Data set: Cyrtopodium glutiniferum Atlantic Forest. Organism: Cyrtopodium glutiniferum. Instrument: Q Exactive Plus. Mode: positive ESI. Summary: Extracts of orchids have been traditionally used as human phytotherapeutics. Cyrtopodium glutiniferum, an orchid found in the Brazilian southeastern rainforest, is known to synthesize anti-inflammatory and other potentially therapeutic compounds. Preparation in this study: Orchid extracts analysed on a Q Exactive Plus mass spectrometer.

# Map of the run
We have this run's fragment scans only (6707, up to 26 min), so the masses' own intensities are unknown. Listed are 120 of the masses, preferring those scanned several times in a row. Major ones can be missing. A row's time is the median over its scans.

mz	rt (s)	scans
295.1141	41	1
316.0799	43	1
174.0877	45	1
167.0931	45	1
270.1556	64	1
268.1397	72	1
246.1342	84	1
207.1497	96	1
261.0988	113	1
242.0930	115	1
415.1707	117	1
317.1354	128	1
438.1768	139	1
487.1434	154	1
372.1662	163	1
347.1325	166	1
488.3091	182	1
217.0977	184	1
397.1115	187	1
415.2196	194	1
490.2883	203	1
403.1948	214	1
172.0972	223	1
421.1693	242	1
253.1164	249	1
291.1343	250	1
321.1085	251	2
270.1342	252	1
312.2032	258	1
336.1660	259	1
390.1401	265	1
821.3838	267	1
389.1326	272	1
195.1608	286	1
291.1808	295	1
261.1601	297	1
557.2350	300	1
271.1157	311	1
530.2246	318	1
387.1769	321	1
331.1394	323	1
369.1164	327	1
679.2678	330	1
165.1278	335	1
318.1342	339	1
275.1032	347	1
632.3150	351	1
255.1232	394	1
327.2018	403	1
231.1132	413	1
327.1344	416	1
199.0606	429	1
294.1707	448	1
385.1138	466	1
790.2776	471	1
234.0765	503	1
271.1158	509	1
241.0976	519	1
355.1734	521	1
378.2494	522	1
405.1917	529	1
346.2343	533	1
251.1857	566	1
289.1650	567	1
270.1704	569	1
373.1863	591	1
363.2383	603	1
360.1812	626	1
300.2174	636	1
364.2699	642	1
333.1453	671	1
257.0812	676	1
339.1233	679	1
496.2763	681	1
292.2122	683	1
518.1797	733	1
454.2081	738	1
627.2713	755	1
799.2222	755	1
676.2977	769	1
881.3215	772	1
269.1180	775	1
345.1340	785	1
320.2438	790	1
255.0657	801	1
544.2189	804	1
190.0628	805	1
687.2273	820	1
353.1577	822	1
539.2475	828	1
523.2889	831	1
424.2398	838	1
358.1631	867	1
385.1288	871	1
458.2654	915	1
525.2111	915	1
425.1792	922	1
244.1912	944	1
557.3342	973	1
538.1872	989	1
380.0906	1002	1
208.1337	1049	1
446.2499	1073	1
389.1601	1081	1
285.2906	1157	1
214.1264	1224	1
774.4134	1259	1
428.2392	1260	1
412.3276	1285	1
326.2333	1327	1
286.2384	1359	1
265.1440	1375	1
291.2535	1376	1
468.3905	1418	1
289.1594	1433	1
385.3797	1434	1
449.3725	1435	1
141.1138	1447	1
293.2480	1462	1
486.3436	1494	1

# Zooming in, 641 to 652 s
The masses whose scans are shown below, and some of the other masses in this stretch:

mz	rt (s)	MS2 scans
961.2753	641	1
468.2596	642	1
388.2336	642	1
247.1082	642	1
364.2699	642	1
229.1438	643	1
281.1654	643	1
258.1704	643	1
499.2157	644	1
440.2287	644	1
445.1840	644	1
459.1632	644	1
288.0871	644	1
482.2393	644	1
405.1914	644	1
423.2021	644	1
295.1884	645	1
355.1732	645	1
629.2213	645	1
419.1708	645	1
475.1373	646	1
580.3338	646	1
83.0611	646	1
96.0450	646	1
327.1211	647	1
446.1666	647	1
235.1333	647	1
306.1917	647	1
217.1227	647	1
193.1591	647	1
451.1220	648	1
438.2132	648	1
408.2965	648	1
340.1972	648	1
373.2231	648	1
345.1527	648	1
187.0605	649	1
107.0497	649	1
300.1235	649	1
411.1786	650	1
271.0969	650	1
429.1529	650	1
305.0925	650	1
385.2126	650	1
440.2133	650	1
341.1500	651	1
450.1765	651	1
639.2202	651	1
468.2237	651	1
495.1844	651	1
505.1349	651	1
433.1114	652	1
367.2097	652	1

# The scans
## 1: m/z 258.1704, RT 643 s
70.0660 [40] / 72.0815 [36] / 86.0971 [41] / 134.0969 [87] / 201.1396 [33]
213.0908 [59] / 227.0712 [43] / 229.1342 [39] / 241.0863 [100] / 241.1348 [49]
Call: Tentative composition C13H24NO4+. This spectrum alone may not be enough to confirm it.

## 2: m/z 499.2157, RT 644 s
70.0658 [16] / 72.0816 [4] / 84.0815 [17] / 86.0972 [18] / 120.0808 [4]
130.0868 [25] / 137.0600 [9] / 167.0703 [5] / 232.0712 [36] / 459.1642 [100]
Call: Fragments with one fitting formula: 130.0868 C6H12NO2+, 86.0972 C5H12N+, 84.0815 C5H10N+, 70.0658 C4H8N+. Commonly read as 86.0972 (leucine or isoleucine immonium), 84.0815 (lysine or pipecolate immonium), 70.0658 (proline immonium), though other structures fit. No formula scored well. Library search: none.

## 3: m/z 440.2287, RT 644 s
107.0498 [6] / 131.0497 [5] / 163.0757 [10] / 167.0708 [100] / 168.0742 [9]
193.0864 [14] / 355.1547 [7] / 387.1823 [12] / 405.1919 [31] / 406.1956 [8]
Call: Tentatively 5,5'-Dimethoxysecoisolariciresinol, COc1cc(CC(CO)C(CO)Cc2cc(OC)c(O)c(OC)c2)cc(OC)c1O (C22H30O8, [M+NH4]+). (p = 0.52).
Assigned peaks: 107.0498 C7H7O+ | 131.0497 C9H7O+ | 163.0757 C10H11O2+ | 167.0708 C9H11O3+ | 193.0864 C11H13O3+ | 387.1823 C22H27O6+ (2 H2O + NH3 lost) | 405.1919 C22H29O7+ (H2O + NH3 lost)
Chance of each structure for C22H30O8 [M+NH4]+: 5,5'-Dimethoxysecoisolariciresinol, COc1cc(CC(CO)C(CO)Cc2cc(OC)c(O)c(OC)c2)cc(OC)c1O, p=52% | something else, p=48%

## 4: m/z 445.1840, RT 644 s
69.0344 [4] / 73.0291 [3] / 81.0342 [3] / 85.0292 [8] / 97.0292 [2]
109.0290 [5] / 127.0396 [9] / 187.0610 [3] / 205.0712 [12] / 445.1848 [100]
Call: Comes out with scan 3, and the two masses fit one molecule, C22H30O8, as [M+NH4]+ there and [M+Na]+ here. So this ion is probably C22H30NaO8+.
Assigned peaks: 69.0344 C4H5O+ | 73.0291 C3H5O2+ | 81.0342 C5H5O+ | 85.0292 C4H5O2+ | 97.0292 C5H5O2+ | 109.0290 C6H5O2+ | 127.0396 C6H7O3+ | 187.0610 C8H11O5+ | 205.0712 C8H13O6+ | 445.1848 C22H30NaO8+ (precursor)

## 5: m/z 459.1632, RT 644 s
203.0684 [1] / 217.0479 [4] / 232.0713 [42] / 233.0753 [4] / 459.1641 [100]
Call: C22H28NaO9+; most likely C22H28O9 as [M+Na]+. No structure assigned. (p = 0.97).
Assigned peaks: 217.0479 C10H10NaO4+ | 232.0713 C11H13NaO4+• | 459.1641 C22H28NaO9+ (precursor)
Chance of each structure for C22H28O9 [M+Na]+: COc1cc(C(O)C(CO)Oc2c(OC)cc(C=CCO)cc2OC)cc(OC)c1O, p=49% | something else, p=51%

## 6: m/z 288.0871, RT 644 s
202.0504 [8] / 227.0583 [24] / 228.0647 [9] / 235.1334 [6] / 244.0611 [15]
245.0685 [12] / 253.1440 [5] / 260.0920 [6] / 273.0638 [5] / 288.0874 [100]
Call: C15H14NO5+; most likely C15H13NO5 as [M+H]+. No structure assigned. (p = 0.98).
Assigned peaks: 202.0504 C11H8NO3+ (C4H6O2 lost) | 227.0583 C13H9NO3+• | 244.0611 C13H10NO4+ (C2H4O lost) | 273.0638 C14H11NO5+• | 288.0874 C15H14NO5+ (precursor)

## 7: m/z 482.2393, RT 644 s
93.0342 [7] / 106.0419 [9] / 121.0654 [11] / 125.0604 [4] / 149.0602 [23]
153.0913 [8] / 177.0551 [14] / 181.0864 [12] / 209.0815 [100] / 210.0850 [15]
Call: C24H36NO9+; most likely C24H32O9 as [M+NH4]+. No structure assigned. (p = 0.97).
Assigned peaks: 93.0342 C6H5O+ | 121.0654 C8H9O+ | 125.0604 C7H9O2+ | 149.0602 C9H9O2+ | 153.0913 C9H13O2+ | 177.0551 C10H9O3+ | 181.0864 C10H13O3+ | 209.0815 C11H13O4+

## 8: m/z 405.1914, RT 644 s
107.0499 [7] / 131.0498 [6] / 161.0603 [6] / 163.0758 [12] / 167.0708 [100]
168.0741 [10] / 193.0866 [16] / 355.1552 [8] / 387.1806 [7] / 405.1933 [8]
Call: Appears at about the same time as scan 3, and together they fit one molecule, C22H30O8, as [M+NH4]+ there and [M+H-H2O]+ here. The ion is then C22H29O7+.
Assigned peaks: 107.0499 C7H7O+ | 131.0498 C9H7O+ | 161.0603 C10H9O2+ | 163.0758 C10H11O2+ | 167.0708 C9H11O3+ | 193.0866 C11H13O3+ | 355.1552 C21H23O5+ | 405.1933 C22H29O7+ (precursor)

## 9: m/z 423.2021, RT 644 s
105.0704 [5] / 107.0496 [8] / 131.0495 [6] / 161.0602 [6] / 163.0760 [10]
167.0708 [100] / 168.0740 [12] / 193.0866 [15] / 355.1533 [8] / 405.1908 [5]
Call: Comes out with scan 3, and the two masses fit one molecule, C22H30O8, as [M+NH4]+ there and [M+H]+ here. Tentatively 5,5'-Dimethoxysecoisolariciresinol, COc1cc(CC(CO)C(CO)Cc2cc(OC)c(O)c(OC)c2)cc(OC)c1O (C22H30O8, [M+H]+). (p = 0.55).
Assigned peaks: 105.0704 C8H9+ | 107.0496 C7H7O+ | 131.0495 C9H7O+ | 161.0602 C10H9O2+ | 163.0760 C10H11O2+ | 167.0708 C9H11O3+ | 193.0866 C11H13O3+
Chance of each structure for C22H30O8 [M+H]+: 5,5'-Dimethoxysecoisolariciresinol, COc1cc(CC(CO)C(CO)Cc2cc(OC)c(O)c(OC)c2)cc(OC)c1O, p=55% | COc1cc(CC(O)C(O)CC(O)CCc2cc(OC)c(O)c(OC)c2)ccc1O, p=4% | something else, p=41%

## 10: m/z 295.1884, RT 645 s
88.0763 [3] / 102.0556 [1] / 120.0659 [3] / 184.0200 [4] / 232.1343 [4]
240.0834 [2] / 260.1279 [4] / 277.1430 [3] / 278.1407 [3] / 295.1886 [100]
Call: Fragments with one fitting formula: 120.0659 C4H10NO3+, 102.0556 C4H8NO2+, 88.0763 C4H10NO+. No formula scored well. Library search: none.

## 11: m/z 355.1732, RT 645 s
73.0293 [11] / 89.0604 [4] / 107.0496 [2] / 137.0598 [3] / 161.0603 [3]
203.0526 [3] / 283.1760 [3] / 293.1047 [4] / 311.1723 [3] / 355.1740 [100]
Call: C16H28NaO7+; most likely C16H28O7 as [M+Na]+. No structure assigned. This scan alone may not settle the call. (p = 0.78).
Assigned peaks: 73.0293 C3H5O2+ | 89.0604 C4H9O2+ | 107.0496 C7H7O+ | 137.0598 C8H9O2+ | 161.0603 C10H9O2+ | 283.1760 C12H27O7+ (C4HNa lost) | 355.1740 C16H28NaO7+ (precursor)

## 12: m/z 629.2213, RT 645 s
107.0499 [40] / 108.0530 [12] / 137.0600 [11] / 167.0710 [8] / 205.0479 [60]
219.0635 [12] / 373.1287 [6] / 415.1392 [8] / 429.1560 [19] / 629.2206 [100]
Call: C30H38NaO13+; most likely C30H38O13 as [M+Na]+. No structure assigned. (p = 0.97). Class: Dibenzylbutane lignans.
Assigned peaks: 107.0499 C7H7O+ | 137.0600 C8H9O2+ | 167.0710 C9H11O3+ | 205.0479 C9H10NaO4+ | 219.0635 C10H12NaO4+ | 373.1287 C18H22NaO7+ | 415.1392 C20H24NaO8+ | 429.1560 C23H25O8+ | 629.2206 C30H38NaO13+ (precursor)
Chance of each structure for C30H38O13 [M+Na]+: COc1cc(C(O)C(CO)Oc2c(OC)cc(C(O)C(CO)Oc3c(OC)cc(CO)cc3OC)cc2OC)ccc1O (in silico), p=10% | something else, p=90%

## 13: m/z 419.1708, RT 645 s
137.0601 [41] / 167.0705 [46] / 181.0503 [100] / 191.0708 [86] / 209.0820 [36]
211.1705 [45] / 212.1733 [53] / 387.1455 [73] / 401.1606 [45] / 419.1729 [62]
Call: C22H27O8+; most likely C22H26O8 as [M+H]+. No structure assigned. (p = 0.78).
Assigned peaks: 137.0601 C8H9O2+ | 167.0705 C9H11O3+ | 181.0503 C9H9O4+ | 191.0708 C11H11O3+ | 209.0820 C11H13O4+ | 387.1455 C21H23O7+ (CH4O lost) | 401.1606 C22H25O7+ (H2O lost) | 419.1729 C22H27O8+ (precursor)
Chance of each structure for C22H26O8 [M+H]+: syringaresinol, COc1cc(C2OCC3C(c4cc(OC)c(O)c(OC)c4)OCC23)cc(OC)c1O, p=24% | something else, p=76%

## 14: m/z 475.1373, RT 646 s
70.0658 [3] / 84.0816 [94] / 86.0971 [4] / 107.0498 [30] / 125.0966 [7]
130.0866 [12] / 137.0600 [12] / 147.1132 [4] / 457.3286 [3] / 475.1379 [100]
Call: Elutes with scan 5, and together they fit one molecule, C22H28O9, as [M+Na]+ there and [M+K]+ here. Going by this scan only: Fragments with one fitting formula: 130.0866 C6H12NO2+, 125.0966 C8H13O+, 107.0498 C7H7O+, 84.0816 C5H10N+. Commonly read as 84.0816 (lysine or pipecolate immonium), though other structures fit. No formula scored well. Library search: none.

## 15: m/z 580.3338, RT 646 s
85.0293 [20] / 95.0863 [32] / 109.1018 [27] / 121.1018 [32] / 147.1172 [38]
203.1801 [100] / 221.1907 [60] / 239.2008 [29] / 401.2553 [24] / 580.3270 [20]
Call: C27H50NO12+; most likely C27H46O12 as [M+NH4]+. No structure assigned. (p = 0.98).
Assigned peaks: 85.0293 C4H5O2+ | 95.0863 C7H11+ | 109.1018 C8H13+ | 121.1018 C9H13+ | 147.1172 C11H15+ | 203.1801 C15H23+ | 221.1907 C15H25O+ | 401.2553 C21H37O7+

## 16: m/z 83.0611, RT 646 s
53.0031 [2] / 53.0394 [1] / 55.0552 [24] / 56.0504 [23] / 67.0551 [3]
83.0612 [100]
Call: Tentative composition C4H7N2+.

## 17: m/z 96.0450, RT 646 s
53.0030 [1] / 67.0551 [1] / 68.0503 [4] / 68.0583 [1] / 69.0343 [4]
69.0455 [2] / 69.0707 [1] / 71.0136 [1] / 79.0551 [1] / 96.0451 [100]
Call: Precursor loses HCN to 69.0343, CO to 68.0503. Fragments with one fitting formula: 69.0343 C4H5O+. No formula scored well. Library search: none.

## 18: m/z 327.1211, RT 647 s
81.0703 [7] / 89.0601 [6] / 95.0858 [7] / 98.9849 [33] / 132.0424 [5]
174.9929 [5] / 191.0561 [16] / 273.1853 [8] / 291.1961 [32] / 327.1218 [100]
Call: Fragments with one fitting formula: 95.0858 C7H11+, 89.0601 C4H9O2+, 81.0703 C6H9+. Commonly read as 89.0601 (polyethylene glycol unit), though other structures fit. No formula scored well. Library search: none.

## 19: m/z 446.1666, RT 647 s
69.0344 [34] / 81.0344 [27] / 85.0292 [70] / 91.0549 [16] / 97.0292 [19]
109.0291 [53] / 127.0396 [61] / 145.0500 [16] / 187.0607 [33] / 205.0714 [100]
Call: C19H28NO11+; most likely C19H24O11 as [M+NH4]+. No structure assigned. (p = 0.99).
Assigned peaks: 69.0344 C4H5O+ | 81.0344 C5H5O+ | 85.0292 C4H5O2+ | 91.0549 C7H7+ | 97.0292 C5H5O2+ | 109.0291 C6H5O2+ | 127.0396 C6H7O3+ | 145.0500 C6H9O4+ | 187.0607 C8H11O5+ | 205.0714 C8H13O6+

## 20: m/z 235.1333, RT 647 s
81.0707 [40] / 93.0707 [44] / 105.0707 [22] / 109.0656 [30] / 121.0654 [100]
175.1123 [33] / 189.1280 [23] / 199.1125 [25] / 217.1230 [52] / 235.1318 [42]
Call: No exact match. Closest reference: Rupestonic acid, C=C(C(=O)O)C1CCC(C)C2CC(=O)C(C)=C2C1 ([M+H]+ 249.1485), shifted by -14.0157 (-CH2). Ion C14H19O3+, neutral C14H18O3. The link is tentative.
Assigned peaks: 81.0707 C6H9+ | 93.0707 C7H9+ | 105.0707 C8H9+ | 109.0656 C7H9O+ | 121.0654 C8H9O+ | 175.1123 C12H15O+ (C2H4O2 lost) | 189.1280 C13H17O+ (CH2O2 lost) | 199.1125 C14H15O+ (2 H2O lost) | 217.1230 C14H17O2+ (H2O lost) | 235.1318 C14H19O3+ (precursor)

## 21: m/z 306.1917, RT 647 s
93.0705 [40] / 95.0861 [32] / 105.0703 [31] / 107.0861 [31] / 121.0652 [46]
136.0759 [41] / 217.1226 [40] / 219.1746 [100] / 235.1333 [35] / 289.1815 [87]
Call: Tentative composition C14H28NO6+. (p = 0.81).
Assigned peaks: 93.0705 C7H9+ | 95.0861 C7H11+ | 105.0703 C8H9+ | 107.0861 C8H11+ | 121.0652 C8H9O+ | 217.1226 C14H17O2+ | 235.1333 C14H19O3+

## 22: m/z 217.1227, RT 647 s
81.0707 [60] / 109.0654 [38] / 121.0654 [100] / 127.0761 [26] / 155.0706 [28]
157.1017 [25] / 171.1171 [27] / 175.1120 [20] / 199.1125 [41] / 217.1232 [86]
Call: Elutes with scan 20, and the two masses fit one molecule, C14H18O3, as [M+H]+ there and [M+H-H2O]+ here. So this ion is probably C14H17O2+.
Assigned peaks: 81.0707 C6H9+ | 109.0654 C7H9O+ | 121.0654 C8H9O+ (C6H8O lost) | 127.0761 C7H11O2+ (C7H6 lost) | 157.1017 C12H13+ (C2H4O2 lost) | 171.1171 C13H15+ (CH2O2 lost) | 175.1120 C12H15O+ (C2H2O lost) | 199.1125 C14H15O+ (H2O lost) | 217.1232 C14H17O2+ (precursor)

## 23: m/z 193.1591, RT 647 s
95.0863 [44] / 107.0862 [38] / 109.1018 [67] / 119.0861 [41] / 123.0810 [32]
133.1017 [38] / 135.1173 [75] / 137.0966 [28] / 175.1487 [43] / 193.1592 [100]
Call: The ion is C13H21O+. (p = 1.00).
Assigned peaks: 95.0863 C7H11+ (C6H10O lost) | 107.0862 C8H11+ (C5H10O lost) | 109.1018 C8H13+ (C5H8O lost) | 119.0861 C9H11+ (C4H10O lost) | 123.0810 C8H11O+ (C5H10 lost) | 133.1017 C10H13+ (C3H8O lost) | 135.1173 C10H15+ (C3H6O lost) | 137.0966 C9H13O+ (C4H8 lost) | 175.1487 C13H19+ (H2O lost) | 193.1592 C13H21O+ (precursor)

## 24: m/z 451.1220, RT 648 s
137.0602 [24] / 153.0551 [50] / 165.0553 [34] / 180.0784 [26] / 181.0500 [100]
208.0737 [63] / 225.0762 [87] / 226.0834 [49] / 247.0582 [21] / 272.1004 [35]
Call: Elutes with scan 19, and together they fit one molecule, C19H24O11, as [M+NH4]+ there and [M+Na]+ here. From this scan alone: Fragments with one fitting formula: 153.0551 C8H9O3+. No formula scored well. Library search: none.

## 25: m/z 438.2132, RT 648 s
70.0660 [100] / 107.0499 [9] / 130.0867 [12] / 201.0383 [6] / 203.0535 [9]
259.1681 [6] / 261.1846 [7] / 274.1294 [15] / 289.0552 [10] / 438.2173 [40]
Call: Fragments with one fitting formula: 130.0867 C6H12NO2+, 107.0499 C7H7O+, 70.0660 C4H8N+. Commonly read as 70.0660 (proline immonium), though other structures fit. No formula scored well. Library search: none.

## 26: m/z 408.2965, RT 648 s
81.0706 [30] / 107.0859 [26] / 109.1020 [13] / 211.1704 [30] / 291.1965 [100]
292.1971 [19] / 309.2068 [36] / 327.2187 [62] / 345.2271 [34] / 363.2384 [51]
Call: C20H42NO7+; most likely C20H38O7 as [M+NH4]+. No structure assigned. (p = 0.92).
Assigned peaks: 81.0706 C6H9+ | 107.0859 C8H11+ | 109.1020 C8H13+ | 211.1704 C13H23O2+ | 291.1965 C18H27O3+ | 309.2068 C18H29O4+ | 327.2187 C18H31O5+

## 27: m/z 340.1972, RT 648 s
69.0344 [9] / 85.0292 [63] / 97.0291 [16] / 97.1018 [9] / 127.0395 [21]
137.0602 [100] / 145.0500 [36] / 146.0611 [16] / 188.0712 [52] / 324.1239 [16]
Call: C14H30NO8+; most likely C14H26O8 as [M+NH4]+. No structure assigned. (p = 0.98).
Assigned peaks: 69.0344 C4H5O+ | 85.0292 C4H5O2+ | 97.0291 C5H5O2+ | 97.1018 C7H13+ | 127.0395 C6H7O3+ | 137.0602 C8H9O2+ | 145.0500 C6H9O4+
Chance of each structure for C14H26O8 [M+NH4]+: CCCCCCC(OC1OC(CO)C(O)C(O)C1O)C(=O)O (in silico), p=13% | something else, p=87%

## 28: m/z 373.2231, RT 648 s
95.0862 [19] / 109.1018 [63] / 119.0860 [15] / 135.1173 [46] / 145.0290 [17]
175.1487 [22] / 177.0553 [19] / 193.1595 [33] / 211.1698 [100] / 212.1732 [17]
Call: C19H33O7+; most likely C19H32O7 as [M+H]+. No structure assigned. (p = 0.95).
Assigned peaks: 95.0862 C7H11+ | 109.1018 C8H13+ | 119.0860 C9H11+ | 135.1173 C10H15+ | 145.0290 C9H5O2+ | 175.1487 C13H19+ | 177.0553 C10H9O3+ | 193.1595 C13H21O+ | 211.1698 C13H23O2+
Chance of each structure for C19H32O7 [M+H]+: CC1=CC(=O)CC(C)(C)C1CCC(C)OC1OC(CO)C(O)C(O)C1O, p=12% | something else, p=88%

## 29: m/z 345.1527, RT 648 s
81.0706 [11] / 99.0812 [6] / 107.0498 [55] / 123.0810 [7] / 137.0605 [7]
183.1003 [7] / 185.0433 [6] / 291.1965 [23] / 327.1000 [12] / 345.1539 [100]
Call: Elutes with scan 27, and the two masses fit one molecule, C14H26O8, as [M+NH4]+ there and [M+Na]+ here. The ion is then C14H26NaO8+.
Assigned peaks: 81.0706 C6H9+ | 99.0812 C6H11O+ | 107.0498 C7H7O+ | 123.0810 C8H11O+ | 137.0605 C8H9O2+ | 183.1003 C8H16NaO3+ | 185.0433 C6H10NaO5+ | 345.1539 C14H26NaO8+ (precursor)

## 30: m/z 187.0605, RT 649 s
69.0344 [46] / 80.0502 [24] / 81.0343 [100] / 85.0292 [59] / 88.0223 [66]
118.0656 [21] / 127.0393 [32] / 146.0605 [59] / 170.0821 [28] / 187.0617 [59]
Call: The ion is C8H11O5+.

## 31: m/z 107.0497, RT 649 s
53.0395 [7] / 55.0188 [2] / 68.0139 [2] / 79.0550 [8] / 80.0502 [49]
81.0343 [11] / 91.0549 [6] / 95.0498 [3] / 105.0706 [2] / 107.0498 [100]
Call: The ion is C7H7O+.

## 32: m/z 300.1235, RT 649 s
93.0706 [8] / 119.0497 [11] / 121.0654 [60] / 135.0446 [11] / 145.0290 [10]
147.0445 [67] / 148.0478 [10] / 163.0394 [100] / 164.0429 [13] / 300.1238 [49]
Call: Formula C17H17NO4, ion [M+H]+. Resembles n-trans-caffeoyltyramine (O=C(C=Cc1ccc(O)c(O)c1)NCCc1ccc(O)cc1) but not peak for peak; possibly an isomer.
Assigned peaks: 93.0706 C7H9+ | 121.0654 C8H9O+ | 135.0446 C8H7O2+ | 145.0290 C9H5O2+ | 163.0394 C9H7O3+ | 300.1238 C17H18NO4+ (precursor)

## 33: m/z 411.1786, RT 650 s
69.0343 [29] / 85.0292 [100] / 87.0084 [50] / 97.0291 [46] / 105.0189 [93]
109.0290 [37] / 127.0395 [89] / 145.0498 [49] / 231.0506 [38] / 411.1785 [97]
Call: Comes out with scan 28, and the two masses fit one molecule, C19H32O7, as [M+H]+ there and [M+K]+ here. Going by this scan only: Fragments with one fitting formula: 127.0395 C6H7O3+, 109.0290 C6H5O2+, 105.0189 C3H5O4+, 97.0291 C5H5O2+, 87.0084 C3H3O3+, 85.0292 C4H5O2+, 69.0343 C4H5O+. No formula scored well. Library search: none.

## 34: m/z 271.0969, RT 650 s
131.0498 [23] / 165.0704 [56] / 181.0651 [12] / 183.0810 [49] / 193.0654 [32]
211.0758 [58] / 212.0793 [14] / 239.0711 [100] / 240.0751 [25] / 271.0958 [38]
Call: The ion is C16H15O4+. (p = 1.00).
Assigned peaks: 131.0498 C9H7O+ | 165.0704 C13H9+ | 181.0651 C13H9O+ (C3H6O3 lost) | 183.0810 C13H11O+ (C3H4O3 lost) | 193.0654 C14H9O+ (C2H6O3 lost) | 211.0758 C14H11O2+ (C2H4O2 lost) | 239.0711 C15H11O3+ (CH4O lost) | 271.0958 C16H15O4+ (precursor)

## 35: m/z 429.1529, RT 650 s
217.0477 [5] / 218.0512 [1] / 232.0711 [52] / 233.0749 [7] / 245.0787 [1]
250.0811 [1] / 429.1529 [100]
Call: Tentatively COc1cc(C(O)C(CO)Oc2c(OC)cc(C=CCO)cc2OC)ccc1O (C21H26O8, [M+Na]+). (p = 0.60).
Assigned peaks: 217.0477 C10H10NaO4+ | 232.0711 C11H13NaO4+• | 429.1529 C21H26NaO8+ (precursor)
Chance of each structure for C21H26O8 [M+Na]+: COc1cc(C(O)C(CO)Oc2c(OC)cc(C=CCO)cc2OC)ccc1O, p=60% | COc1ccc(C(O)C(CO)Oc2c(OC)cc(C=CCO)cc2OC)cc1O, p=4% | something else, p=36%

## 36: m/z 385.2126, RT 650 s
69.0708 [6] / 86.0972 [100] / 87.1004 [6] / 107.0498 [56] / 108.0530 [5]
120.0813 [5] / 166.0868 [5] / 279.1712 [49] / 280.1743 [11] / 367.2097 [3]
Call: Tentative formulas, best first: C22H29N2O4+ 0.85. The first would be C22H28N2O4 as [M+H]+. If C22H29N2O4+: assigned ions: 279.1712 C15H23N2O3+, 166.0868 C9H12NO2+, 120.0813 C8H10N+, 107.0498 C7H7O+, 86.0972 C5H12N+, 69.0708 C5H9+. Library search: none.

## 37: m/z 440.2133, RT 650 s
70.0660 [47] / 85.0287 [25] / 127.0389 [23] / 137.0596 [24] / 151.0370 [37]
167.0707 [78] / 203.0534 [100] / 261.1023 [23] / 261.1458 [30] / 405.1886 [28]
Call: Fragments with one fitting formula: 85.0287 C4H5O2+. No formula scored well. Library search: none.

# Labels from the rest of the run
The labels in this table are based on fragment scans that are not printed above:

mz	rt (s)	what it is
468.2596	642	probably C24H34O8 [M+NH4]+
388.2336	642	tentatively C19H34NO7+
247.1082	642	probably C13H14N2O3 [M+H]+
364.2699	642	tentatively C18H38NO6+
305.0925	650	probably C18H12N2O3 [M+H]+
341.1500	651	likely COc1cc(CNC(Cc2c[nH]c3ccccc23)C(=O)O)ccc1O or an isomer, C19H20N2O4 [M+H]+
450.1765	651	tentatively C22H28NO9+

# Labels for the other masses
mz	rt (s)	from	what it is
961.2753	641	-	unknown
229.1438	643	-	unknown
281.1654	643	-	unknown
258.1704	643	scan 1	tentatively C13H24NO4+
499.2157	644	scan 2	unknown
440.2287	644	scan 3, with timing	probably [M+NH4]+ of the molecule that gives 423.2021 (tentatively 5,5'-Dimethoxysecoisolariciresinol)
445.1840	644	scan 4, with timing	probably [M+Na]+ of the molecule that gives 423.2021 (tentatively 5,5'-Dimethoxysecoisolariciresinol)
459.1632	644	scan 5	probably C22H28O9 [M+Na]+
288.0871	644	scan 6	probably C15H13NO5 [M+H]+
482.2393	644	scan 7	probably C24H32O9 [M+NH4]+
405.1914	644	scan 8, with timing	probably [M+H-H2O]+ of the molecule that gives 423.2021 (tentatively 5,5'-Dimethoxysecoisolariciresinol)
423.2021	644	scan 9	tentatively 5,5'-Dimethoxysecoisolariciresinol, C22H30O8 [M+H]+
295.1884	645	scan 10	unknown
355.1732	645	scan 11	probably C16H28O7 [M+Na]+
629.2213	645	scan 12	probably C30H38O13 [M+Na]+
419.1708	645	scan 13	probably C22H26O8 [M+H]+
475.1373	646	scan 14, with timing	probably [M+K]+ of the molecule that gives 459.1632 (C22H28O9)
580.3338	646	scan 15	probably C27H46O12 [M+NH4]+
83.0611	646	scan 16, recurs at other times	tentatively C4H7N2+ (perhaps background, or a peak's tail)
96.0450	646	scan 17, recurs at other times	unknown (perhaps background, or a peak's tail)
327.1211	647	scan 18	unknown
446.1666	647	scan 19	probably C19H24O11 [M+NH4]+
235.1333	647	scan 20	probably C14H18O3 [M+H]+
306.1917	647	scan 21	tentatively C14H28NO6+
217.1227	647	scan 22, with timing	probably [M+H-H2O]+ of the molecule that gives 235.1333 (C14H18O3)
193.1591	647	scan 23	C13H21O+
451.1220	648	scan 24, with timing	probably [M+Na]+ of the molecule that gives 446.1666 (C19H24O11)
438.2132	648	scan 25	unknown
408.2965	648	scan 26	probably C20H38O7 [M+NH4]+
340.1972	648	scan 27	probably C14H26O8 [M+NH4]+
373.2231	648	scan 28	probably C19H32O7 [M+H]+
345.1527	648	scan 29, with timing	probably [M+Na]+ of the molecule that gives 340.1972 (C14H26O8)
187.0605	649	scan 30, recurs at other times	probably C8H11O5+ (perhaps background, or a peak's tail)
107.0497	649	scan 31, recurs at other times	probably C7H7O+ (perhaps background, or a peak's tail)
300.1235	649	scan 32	tentatively n-trans-caffeoyltyramine or an isomer, C17H17NO4 [M+H]+
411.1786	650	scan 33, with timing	probably [M+K]+ of the molecule that gives 373.2231 (C19H32O7)
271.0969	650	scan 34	C16H15O4+
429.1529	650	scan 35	tentatively COc1cc(C(O)C(CO)Oc2c(OC)cc(C=CCO)cc2OC)ccc1O, C21H26O8 [M+Na]+
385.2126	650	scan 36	unknown
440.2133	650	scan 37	unknown
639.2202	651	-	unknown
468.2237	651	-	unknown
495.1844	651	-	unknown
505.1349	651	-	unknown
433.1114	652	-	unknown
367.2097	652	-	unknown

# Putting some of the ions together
- At 644 s, 2 masses probably come from one molecule, C22H28O9: 459.1632 [M+Na]+ and 475.1373 [M+K]+.
- At 644 s, 4 masses probably come from one molecule, tentatively 5,5'-Dimethoxysecoisolariciresinol (C22H30O8): 423.2021 [M+H]+, 445.1840 [M+Na]+, 440.2287 [M+NH4]+ and 405.1914 [M+H-H2O]+.
- At 647 s, 2 masses probably come from one molecule, C19H24O11: 446.1666 [M+NH4]+ and 451.1220 [M+Na]+.
- At 647 s, 2 masses probably come from one molecule, C14H18O3: 235.1333 [M+H]+ and 217.1227 [M+H-H2O]+.
- At 648 s, 2 masses probably come from one molecule, C14H26O8: 340.1972 [M+NH4]+ and 345.1527 [M+Na]+.
- At 648 s, 2 masses probably come from one molecule, C19H32O7: 373.2231 [M+H]+ and 411.1786 [M+K]+.